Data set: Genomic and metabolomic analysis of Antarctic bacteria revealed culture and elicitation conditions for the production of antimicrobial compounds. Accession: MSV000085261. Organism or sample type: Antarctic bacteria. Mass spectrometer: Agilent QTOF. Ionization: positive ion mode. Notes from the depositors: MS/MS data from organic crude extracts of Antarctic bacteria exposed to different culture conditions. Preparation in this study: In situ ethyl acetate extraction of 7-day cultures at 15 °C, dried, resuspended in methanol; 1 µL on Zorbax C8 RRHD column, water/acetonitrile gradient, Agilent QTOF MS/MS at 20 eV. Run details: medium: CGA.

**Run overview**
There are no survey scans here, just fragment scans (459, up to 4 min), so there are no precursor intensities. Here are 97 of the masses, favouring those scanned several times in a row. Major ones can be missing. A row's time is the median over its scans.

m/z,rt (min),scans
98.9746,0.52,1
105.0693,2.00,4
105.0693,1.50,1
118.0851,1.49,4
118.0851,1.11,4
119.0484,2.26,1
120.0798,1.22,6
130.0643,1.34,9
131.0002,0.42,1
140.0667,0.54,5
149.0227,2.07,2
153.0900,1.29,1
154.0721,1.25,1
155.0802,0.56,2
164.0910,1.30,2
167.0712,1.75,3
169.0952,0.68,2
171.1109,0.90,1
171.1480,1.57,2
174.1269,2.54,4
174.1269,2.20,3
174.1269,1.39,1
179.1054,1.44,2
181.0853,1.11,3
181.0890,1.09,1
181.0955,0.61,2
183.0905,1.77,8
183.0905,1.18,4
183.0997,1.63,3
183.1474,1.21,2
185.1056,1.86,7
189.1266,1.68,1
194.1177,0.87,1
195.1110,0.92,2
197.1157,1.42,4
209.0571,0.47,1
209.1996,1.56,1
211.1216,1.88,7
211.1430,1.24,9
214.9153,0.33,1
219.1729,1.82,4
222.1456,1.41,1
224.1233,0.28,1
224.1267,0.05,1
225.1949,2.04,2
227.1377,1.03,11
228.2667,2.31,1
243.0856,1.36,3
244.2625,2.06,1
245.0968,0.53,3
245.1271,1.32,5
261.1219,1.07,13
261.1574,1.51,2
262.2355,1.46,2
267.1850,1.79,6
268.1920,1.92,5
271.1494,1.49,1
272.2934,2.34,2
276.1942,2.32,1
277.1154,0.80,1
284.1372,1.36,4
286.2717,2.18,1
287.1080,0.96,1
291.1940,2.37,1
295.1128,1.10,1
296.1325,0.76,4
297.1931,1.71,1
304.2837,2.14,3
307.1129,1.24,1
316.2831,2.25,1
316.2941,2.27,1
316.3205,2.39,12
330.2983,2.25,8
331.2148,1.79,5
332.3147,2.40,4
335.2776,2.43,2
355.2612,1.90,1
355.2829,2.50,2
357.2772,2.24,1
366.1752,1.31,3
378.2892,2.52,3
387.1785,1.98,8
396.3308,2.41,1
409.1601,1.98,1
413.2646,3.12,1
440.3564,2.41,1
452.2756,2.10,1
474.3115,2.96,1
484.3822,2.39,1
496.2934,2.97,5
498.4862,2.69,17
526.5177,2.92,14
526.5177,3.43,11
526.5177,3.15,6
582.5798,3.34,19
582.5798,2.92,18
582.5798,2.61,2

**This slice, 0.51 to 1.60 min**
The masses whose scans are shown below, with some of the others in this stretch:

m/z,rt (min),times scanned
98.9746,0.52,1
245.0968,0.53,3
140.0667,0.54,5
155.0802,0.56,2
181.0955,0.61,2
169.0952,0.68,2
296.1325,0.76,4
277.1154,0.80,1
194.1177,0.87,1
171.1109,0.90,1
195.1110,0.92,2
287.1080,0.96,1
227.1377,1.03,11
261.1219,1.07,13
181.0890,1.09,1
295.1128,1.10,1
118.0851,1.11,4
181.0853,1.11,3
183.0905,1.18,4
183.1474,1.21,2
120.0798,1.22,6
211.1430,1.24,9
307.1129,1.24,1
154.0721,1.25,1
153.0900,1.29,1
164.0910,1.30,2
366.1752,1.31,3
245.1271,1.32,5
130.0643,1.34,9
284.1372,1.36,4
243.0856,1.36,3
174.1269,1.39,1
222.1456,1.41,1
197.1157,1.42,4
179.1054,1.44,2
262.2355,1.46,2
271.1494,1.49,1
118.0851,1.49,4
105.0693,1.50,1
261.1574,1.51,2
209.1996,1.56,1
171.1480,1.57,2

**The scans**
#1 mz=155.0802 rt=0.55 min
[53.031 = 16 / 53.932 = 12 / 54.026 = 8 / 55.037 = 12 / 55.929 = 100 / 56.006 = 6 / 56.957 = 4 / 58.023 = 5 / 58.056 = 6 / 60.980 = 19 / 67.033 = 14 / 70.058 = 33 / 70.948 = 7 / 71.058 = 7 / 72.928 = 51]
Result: The ion is C7H11N2O2+. A better scan would help confirm this. Some main peaks are unassigned, so the spectrum may be mixed.

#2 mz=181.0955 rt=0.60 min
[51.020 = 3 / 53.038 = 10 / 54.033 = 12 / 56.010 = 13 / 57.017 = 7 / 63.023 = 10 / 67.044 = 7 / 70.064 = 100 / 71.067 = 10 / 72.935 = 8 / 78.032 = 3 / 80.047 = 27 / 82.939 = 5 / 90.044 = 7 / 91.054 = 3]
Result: The ion is C9H13N2O2+. A better scan would help confirm this. Confidence 0.97.
Peak assignments:
  70.064: C4H8N+
  63.023: C5H3+
  54.033: C3H4N+
  53.038: C4H5+

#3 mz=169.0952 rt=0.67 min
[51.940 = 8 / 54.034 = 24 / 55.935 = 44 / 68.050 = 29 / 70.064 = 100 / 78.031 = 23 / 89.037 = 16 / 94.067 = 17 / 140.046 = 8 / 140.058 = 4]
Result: Likely formula C8H12N2O2 ([M+H]+, ion C8H13N2O2+). Confidence 0.80.
Peak assignments:
  89.037: C7H5+
  70.064: C4H8N+ loss of C4H5NO2
  68.050: C4H6N+
  54.034: C3H4N+

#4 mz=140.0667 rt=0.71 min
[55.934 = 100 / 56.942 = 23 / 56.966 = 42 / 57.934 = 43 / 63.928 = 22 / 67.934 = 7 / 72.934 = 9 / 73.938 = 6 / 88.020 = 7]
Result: Reads as inorganic or metal-containing ion. Confidence 0.80.

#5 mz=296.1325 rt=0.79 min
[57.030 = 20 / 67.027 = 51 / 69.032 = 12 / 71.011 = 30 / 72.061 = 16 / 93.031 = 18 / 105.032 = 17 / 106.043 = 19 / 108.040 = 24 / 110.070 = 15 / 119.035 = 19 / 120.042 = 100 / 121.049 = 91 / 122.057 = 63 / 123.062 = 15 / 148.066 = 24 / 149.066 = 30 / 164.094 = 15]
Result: [M+H]+ of C12H17N5O4; best candidate, uncertain: N6,N6-Dimethyladenosine, CN(C)c1ncnc2c1ncn2C1OC(CO)C(O)C1O. Confidence 0.61. Likely class: Purine nucleosides.
Peak assignments:
  110.070: C5H8N3+
  71.011: C3H3O2+
Ranked candidates for C12H17N5O4 [M+H]+:
  N6,N6-Dimethyladenosine, CN(C)c1ncnc2c1ncn2C1OC(CO)C(O)C1O (0.61)
  N(6),2'-O-dimethyladenosine, CNc1ncnc2c1ncn2C1OC(CO)C(O)C1OC (0.05)
  not listed (0.34)

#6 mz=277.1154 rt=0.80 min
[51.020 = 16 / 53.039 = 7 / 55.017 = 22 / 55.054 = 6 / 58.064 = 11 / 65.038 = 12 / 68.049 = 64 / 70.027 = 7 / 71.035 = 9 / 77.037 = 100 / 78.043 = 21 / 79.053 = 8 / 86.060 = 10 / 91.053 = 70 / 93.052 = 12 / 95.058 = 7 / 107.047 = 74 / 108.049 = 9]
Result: Tentatively cyclo(3-Hydroxy-Pro-Tyr), O=C1NC(Cc2ccc(O)cc2)C(=O)N2CC(O)CC12 or a related isomer (C14H16N2O4, [M+H]+). Confidence 0.62. Likely class: Carboxylic acids and derivatives.
Peak assignments:
  107.047: C7H7O+
  91.053: C7H7+
  86.060: C4H8NO+
  79.053: C6H7+
  77.037: C6H5+
  70.027: C3H4NO+
  68.049: C4H6N+
  65.038: C5H5+
  58.064: C3H8N+
  55.054: C4H7+
  55.017: C3H3O+
  53.039: C4H5+

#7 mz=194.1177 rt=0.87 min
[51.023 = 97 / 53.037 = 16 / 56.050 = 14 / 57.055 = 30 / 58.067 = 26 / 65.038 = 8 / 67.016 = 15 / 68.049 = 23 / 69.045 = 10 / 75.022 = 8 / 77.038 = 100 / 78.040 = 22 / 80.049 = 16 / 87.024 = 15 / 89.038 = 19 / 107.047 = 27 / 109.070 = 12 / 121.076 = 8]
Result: Likely formula C11H15NO2 ([M+H]+, ion C11H16NO2+). Confidence 0.87.
Peak assignments:
  89.038: C7H5+
  80.049: C5H6N+
  77.038: C6H5+
  68.049: C4H6N+
  65.038: C5H5+
  56.050: C3H6N+
  53.037: C4H5+
  51.023: C4H3+

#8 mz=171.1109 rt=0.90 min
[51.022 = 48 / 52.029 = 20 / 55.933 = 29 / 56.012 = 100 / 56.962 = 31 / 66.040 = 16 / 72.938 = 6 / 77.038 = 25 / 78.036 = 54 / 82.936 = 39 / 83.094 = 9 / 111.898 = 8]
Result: Likely formula C8H14N2O2 ([M+H]+, ion C8H15N2O2+). A better scan would help confirm this. Confidence 0.83.
Peak assignments:
  77.038: C6H5+
  56.012: C2H2NO+
  51.022: C4H3+

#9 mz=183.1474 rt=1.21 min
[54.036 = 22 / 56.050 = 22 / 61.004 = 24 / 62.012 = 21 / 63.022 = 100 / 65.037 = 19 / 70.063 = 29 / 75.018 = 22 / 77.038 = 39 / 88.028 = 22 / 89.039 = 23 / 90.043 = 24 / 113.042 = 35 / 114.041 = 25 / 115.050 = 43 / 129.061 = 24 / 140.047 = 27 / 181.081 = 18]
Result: Tentative composition C10H19N2O+. A better scan would help confirm this. Some main peaks are unassigned, so the spectrum may be mixed.

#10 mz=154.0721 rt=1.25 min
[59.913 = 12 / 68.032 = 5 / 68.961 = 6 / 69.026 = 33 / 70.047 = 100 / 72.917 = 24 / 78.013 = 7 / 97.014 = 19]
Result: Tentative composition C5H8N5O+. This ion alone may not settle the call. Some main peaks are unassigned, so the spectrum may be mixed.

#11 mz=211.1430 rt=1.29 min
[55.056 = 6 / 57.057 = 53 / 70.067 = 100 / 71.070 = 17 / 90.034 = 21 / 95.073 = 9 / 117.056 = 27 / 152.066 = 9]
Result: Likely formula C11H18N2O2 ([M+H]+, ion C11H19N2O2+). Some main peaks are unassigned, so the spectrum may be mixed.

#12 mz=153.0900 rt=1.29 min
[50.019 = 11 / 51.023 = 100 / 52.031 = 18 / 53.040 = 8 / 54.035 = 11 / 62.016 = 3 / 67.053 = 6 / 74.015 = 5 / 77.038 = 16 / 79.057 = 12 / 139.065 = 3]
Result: Likely formula C9H12O2 ([M+H]+, ion C9H13O2+). A better scan would help confirm this. Confidence 0.81.
Peak assignments:
  77.038: C6H5+ loss of C3H8O2
  67.053: C5H7+ loss of C4H6O2
  51.023: C4H3+

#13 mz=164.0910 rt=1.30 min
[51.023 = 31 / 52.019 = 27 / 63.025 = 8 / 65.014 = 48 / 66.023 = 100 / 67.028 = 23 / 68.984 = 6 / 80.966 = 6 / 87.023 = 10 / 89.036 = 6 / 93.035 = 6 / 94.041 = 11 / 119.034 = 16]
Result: The ion is C7H10N5+. Confidence 0.99.
Peak assignments:
  119.034: C5H3N4+ loss of C2H7N
  94.041: C4H4N3+ loss of C3H6N2
  65.014: C3HN2+ loss of C4H9N3
  52.019: C3H2N+
  51.023: C4H3+

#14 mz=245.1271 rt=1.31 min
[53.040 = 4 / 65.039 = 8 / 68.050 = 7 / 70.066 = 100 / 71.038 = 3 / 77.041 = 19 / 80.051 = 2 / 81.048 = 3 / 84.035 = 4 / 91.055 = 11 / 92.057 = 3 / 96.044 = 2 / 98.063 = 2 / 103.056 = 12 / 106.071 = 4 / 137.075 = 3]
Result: Tentatively cyclo(L-Phe-D-Pro), O=C1NC(Cc2ccccc2)C(=O)N2CCCC12 or a related isomer (C14H16N2O2, [M+H]+). Confidence 0.69.
Peak assignments:
  91.055: C7H7+
  70.066: C4H8N+
  68.050: C4H6N+
  65.039: C5H5+

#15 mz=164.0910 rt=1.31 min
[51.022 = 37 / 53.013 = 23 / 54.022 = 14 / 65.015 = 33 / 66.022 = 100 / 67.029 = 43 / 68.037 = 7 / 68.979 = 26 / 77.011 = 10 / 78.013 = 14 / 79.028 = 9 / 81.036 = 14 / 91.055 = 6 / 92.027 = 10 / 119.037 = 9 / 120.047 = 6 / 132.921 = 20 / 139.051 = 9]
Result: [M+H]+ of C7H9N5; best candidate, uncertain: 6-dimethylaminopurine, CN(C)c1ncnc2nc[nH]c12. Confidence 0.53.
Peak assignments:
  79.028: C4H3N2+ loss of C3H7N3
  67.029: C3H3N2+ loss of C4H7N3
  65.015: C3HN2+ loss of C4H9N3
  53.013: C2HN2+
  51.022: C4H3+
Ranked candidates for C7H9N5 [M+H]+:
  6-dimethylaminopurine, CN(C)c1ncnc2nc[nH]c12 (0.53)
  not listed (0.47)

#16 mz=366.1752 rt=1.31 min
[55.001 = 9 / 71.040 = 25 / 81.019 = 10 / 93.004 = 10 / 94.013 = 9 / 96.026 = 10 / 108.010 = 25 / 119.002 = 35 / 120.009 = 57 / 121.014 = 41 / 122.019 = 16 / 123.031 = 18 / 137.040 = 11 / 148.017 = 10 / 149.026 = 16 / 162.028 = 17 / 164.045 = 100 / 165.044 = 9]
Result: Likely formula C16H23N5O5 ([M+H]+, ion C16H24N5O5+). A better scan would help confirm this. Confidence 0.92.
Peak assignments:
  164.045: C7H6N3O2+
  162.028: C7H4N3O2+
  121.014: C4HN4O+
Ranked candidates for C16H23N5O5 [M+H]+:
  CN(C)c1ncnc2c1ncn2C1OC(CO)C(O)C1OC1CCCO1 (0.08)
  CCCC(=O)OCC1OC(n2cnc3c(N(C)C)ncnc32)C(O)C1O (in silico) (0.08)
  CC(C)C(=O)OCC1OC(n2cnc3c(N(C)C)ncnc32)C(O)C1O (in silico) (0.05)
  not listed (0.79)

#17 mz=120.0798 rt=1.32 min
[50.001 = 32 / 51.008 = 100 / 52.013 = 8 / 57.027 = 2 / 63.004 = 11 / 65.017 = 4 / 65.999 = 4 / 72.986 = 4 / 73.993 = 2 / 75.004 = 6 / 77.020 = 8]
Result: Tentative composition C8H10N+. A better scan would help confirm this. Some main peaks are unassigned, so the spectrum may be mixed.

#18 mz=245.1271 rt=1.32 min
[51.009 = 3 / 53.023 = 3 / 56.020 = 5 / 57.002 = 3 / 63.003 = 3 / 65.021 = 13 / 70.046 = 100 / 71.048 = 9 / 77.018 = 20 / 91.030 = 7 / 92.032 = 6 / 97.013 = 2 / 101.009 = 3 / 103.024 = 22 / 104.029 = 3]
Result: Tentative composition C14H17N2O2+. A better scan would help confirm this. Some main peaks are unassigned, so the spectrum may be mixed.

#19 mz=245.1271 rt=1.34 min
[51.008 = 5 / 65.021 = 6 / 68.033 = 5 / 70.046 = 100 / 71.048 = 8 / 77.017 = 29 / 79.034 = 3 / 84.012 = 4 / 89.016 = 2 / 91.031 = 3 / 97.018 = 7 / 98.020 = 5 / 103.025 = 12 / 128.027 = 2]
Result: Tentative composition C14H17N2O2+. A better scan would help confirm this. Some main peaks are unassigned, so the spectrum may be mixed.

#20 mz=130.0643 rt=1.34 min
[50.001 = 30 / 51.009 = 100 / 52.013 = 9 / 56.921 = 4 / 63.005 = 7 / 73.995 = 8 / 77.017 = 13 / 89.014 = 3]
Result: Likely Quinoline, c1ccc2ncccc2c1 (C9H7N, [M+H]+). Confidence 0.74.
Peak assignments:
  50.001: C3N+ loss of C6H8
Ranked candidates for C9H7N [M+H]+:
  Quinoline, c1ccc2ncccc2c1 (0.74)
  Isoquinoline, c1ccc2cnccc2c1 (0.06)
  not listed (0.20)

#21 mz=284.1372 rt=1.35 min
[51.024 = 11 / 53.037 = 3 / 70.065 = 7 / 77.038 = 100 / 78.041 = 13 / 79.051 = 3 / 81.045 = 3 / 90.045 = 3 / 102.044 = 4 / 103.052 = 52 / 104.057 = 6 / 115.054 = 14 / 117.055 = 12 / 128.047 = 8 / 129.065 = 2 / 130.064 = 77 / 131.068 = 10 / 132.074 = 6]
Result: Likely cyclo(L-Trp-L-Pro), O=C1NC(Cc2c[nH]c3ccccc23)C(=O)N2CCCC12 or a close isomer (C16H17N3O2, [M+H]+). Confidence 0.82.
Peak assignments:
  130.064: C9H8N+
  115.054: C9H7+
  77.038: C6H5+
  70.065: C4H8N+
  51.024: C4H3+

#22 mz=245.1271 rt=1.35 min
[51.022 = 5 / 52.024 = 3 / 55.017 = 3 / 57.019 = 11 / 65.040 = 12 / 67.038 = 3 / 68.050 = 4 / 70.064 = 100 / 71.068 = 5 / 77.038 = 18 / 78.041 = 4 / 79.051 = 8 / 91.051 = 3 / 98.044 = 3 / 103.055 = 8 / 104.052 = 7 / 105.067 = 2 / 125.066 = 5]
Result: Tentatively cyclo(L-Phe-D-Pro), O=C1NC(Cc2ccccc2)C(=O)N2CCCC12 or a related isomer (C14H16N2O2, [M+H]+). Confidence 0.70.
Peak assignments:
  103.055: C8H7+
  77.038: C6H5+
  70.064: C4H8N+
  68.050: C4H6N+
  65.040: C5H5+
  51.022: C4H3+

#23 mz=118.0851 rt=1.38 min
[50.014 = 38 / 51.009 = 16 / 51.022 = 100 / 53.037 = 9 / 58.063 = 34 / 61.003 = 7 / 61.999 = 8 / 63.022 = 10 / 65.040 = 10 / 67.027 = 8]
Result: Tentative composition C5H12NO2+. Confidence 0.67.
Peak assignments:
  51.022: C4H3+

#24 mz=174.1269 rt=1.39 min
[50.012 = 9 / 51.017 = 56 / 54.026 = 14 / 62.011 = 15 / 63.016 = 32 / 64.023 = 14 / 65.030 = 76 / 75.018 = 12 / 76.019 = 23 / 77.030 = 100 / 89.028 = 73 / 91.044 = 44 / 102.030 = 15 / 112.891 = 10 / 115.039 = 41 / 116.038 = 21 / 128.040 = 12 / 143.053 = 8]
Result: Tentative composition C12H16N+. Some main peaks are unassigned, so the spectrum may be mixed.

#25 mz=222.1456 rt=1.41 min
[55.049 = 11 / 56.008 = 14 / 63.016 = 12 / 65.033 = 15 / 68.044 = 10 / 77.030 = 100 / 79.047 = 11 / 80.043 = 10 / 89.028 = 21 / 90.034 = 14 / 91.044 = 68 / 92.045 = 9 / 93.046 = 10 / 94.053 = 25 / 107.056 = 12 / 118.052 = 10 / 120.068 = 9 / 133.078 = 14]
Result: Tentative composition C13H20NO2+. A better scan would help confirm this. Some main peaks are unassigned, so the spectrum may be mixed.

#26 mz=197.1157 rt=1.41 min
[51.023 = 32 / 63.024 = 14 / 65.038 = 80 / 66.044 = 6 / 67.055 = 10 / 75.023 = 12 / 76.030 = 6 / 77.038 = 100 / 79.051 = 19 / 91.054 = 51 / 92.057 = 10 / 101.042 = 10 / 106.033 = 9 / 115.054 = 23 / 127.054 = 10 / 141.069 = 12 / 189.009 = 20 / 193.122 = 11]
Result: Likely formula C11H16O3 ([M+H]+, ion C11H17O3+). Confidence 0.82.
Peak assignments:
  127.054: C10H7+
  115.054: C9H7+
  91.054: C7H7+
  77.038: C6H5+
  67.055: C5H7+
  65.038: C5H5+
  63.024: C5H3+
  51.023: C4H3+

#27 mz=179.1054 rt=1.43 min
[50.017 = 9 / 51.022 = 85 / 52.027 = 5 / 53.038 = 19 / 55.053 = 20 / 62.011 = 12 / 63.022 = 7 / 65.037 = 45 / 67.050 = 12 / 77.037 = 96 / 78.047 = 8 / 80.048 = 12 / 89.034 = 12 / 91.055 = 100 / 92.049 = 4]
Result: The ion is C11H15O2+. Confidence 0.99.
Peak assignments:
  91.055: C7H7+ loss of C4H8O2
  77.037: C6H5+
  65.037: C5H5+
  63.022: C5H3+
  55.053: C4H7+
  53.038: C4H5+
  51.022: C4H3+

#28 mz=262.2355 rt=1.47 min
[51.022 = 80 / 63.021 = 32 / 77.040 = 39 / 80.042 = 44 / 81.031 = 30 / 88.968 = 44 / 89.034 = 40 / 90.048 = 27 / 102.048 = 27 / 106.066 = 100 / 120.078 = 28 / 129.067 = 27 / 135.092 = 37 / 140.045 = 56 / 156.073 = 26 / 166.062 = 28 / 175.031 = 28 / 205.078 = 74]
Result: Tentative composition C14H32NO3+. A better scan would help confirm this. Some main peaks are unassigned, so the spectrum may be mixed.

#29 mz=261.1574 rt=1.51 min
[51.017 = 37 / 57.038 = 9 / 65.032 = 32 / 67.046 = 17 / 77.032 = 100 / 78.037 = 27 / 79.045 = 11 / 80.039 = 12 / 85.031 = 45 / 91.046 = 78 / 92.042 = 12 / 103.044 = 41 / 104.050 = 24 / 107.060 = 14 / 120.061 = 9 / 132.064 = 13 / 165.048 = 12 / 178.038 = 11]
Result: Tentative composition C15H21N2O2+. A better scan would help confirm this. Some main peaks are unassigned, so the spectrum may be mixed.

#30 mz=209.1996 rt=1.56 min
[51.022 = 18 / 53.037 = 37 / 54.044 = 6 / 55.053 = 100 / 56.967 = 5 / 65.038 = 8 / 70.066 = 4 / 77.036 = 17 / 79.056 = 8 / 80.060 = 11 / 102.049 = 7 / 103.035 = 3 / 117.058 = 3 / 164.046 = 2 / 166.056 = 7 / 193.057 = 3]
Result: The ion is C13H25N2+. A better scan would help confirm this. Confidence 0.96.
Peak assignments:
  70.066: C4H8N+
  65.038: C5H5+
  55.053: C4H7+
  53.037: C4H5+
  51.022: C4H3+
Ranked candidates for C13H24N2 [M+H]+:
  N,N'-dicyclohexylmethanimidamide, C(=NC1CCCCC1)NC1CCCCC1 (0.13)
  not listed (0.87)

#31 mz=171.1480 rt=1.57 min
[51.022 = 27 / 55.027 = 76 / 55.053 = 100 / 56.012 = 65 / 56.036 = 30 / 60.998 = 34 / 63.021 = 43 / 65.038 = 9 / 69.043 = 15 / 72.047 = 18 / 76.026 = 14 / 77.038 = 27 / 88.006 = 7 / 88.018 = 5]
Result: Likely formula C9H18N2O ([M+H]+, ion C9H19N2O+). A better scan would help confirm this. Confidence 0.79.
Peak assignments:
  77.038: C6H5+
  69.043: C3H5N2+
  65.038: C5H5+
  63.021: C5H3+
  56.012: C2H2NO+
  55.053: C4H7+
  51.022: C4H3+

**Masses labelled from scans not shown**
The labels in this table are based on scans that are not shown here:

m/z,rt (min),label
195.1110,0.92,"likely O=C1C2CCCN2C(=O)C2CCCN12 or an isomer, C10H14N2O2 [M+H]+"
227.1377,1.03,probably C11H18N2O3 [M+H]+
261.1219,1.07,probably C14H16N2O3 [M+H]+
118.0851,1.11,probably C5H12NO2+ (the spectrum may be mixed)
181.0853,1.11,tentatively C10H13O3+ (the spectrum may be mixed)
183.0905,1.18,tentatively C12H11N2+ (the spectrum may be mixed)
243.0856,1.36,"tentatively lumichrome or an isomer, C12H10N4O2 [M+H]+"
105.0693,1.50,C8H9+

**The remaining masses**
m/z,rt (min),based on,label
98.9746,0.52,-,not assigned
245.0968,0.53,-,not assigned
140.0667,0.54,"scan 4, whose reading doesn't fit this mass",not assigned
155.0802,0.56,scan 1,probably C7H11N2O2+ (the spectrum may be mixed)
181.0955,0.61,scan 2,probably C9H13N2O2+
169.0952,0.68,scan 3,probably C8H12N2O2 [M+H]+
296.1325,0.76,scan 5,"tentatively N6,N6-Dimethyladenosine, C12H17N5O4 [M+H]+"
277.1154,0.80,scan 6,"tentatively cyclo(3-Hydroxy-Pro-Tyr) or an isomer, C14H16N2O4 [M+H]+"
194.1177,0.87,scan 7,probably C11H15NO2 [M+H]+
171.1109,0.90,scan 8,probably C8H14N2O2 [M+H]+
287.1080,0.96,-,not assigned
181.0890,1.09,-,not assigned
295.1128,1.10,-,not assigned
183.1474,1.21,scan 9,tentatively C10H19N2O+ (the spectrum may be mixed)
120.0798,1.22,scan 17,tentatively C8H10N+ (the spectrum may be mixed)
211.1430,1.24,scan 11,probably C11H18N2O2 [M+H]+ (the spectrum may be mixed)
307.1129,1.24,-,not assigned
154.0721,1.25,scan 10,tentatively C5H8N5O+ (the spectrum may be mixed)
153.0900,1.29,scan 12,probably C9H12O2 [M+H]+
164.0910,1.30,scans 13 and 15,"tentatively 6-dimethylaminopurine, C7H9N5 [M+H]+"
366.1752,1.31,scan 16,probably C16H23N5O5 [M+H]+
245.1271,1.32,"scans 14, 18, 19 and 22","tentatively cyclo(L-Phe-D-Pro) or an isomer, C14H16N2O2 [M+H]+"
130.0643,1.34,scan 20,"likely Quinoline, C9H7N [M+H]+"
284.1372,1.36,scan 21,"likely cyclo(L-Trp-L-Pro) or an isomer, C16H17N3O2 [M+H]+"
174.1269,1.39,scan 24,tentatively C12H16N+ (the spectrum may be mixed)
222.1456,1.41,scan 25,tentatively C13H20NO2+ (the spectrum may be mixed)
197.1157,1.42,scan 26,probably C11H16O3 [M+H]+
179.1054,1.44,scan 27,C11H15O2+
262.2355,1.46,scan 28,tentatively C14H32NO3+ (the spectrum may be mixed)
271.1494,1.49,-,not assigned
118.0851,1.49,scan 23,tentatively C5H12NO2+
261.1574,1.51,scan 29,tentatively C15H21N2O2+ (the spectrum may be mixed)
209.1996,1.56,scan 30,probably C13H25N2+
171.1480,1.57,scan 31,probably C9H18N2O [M+H]+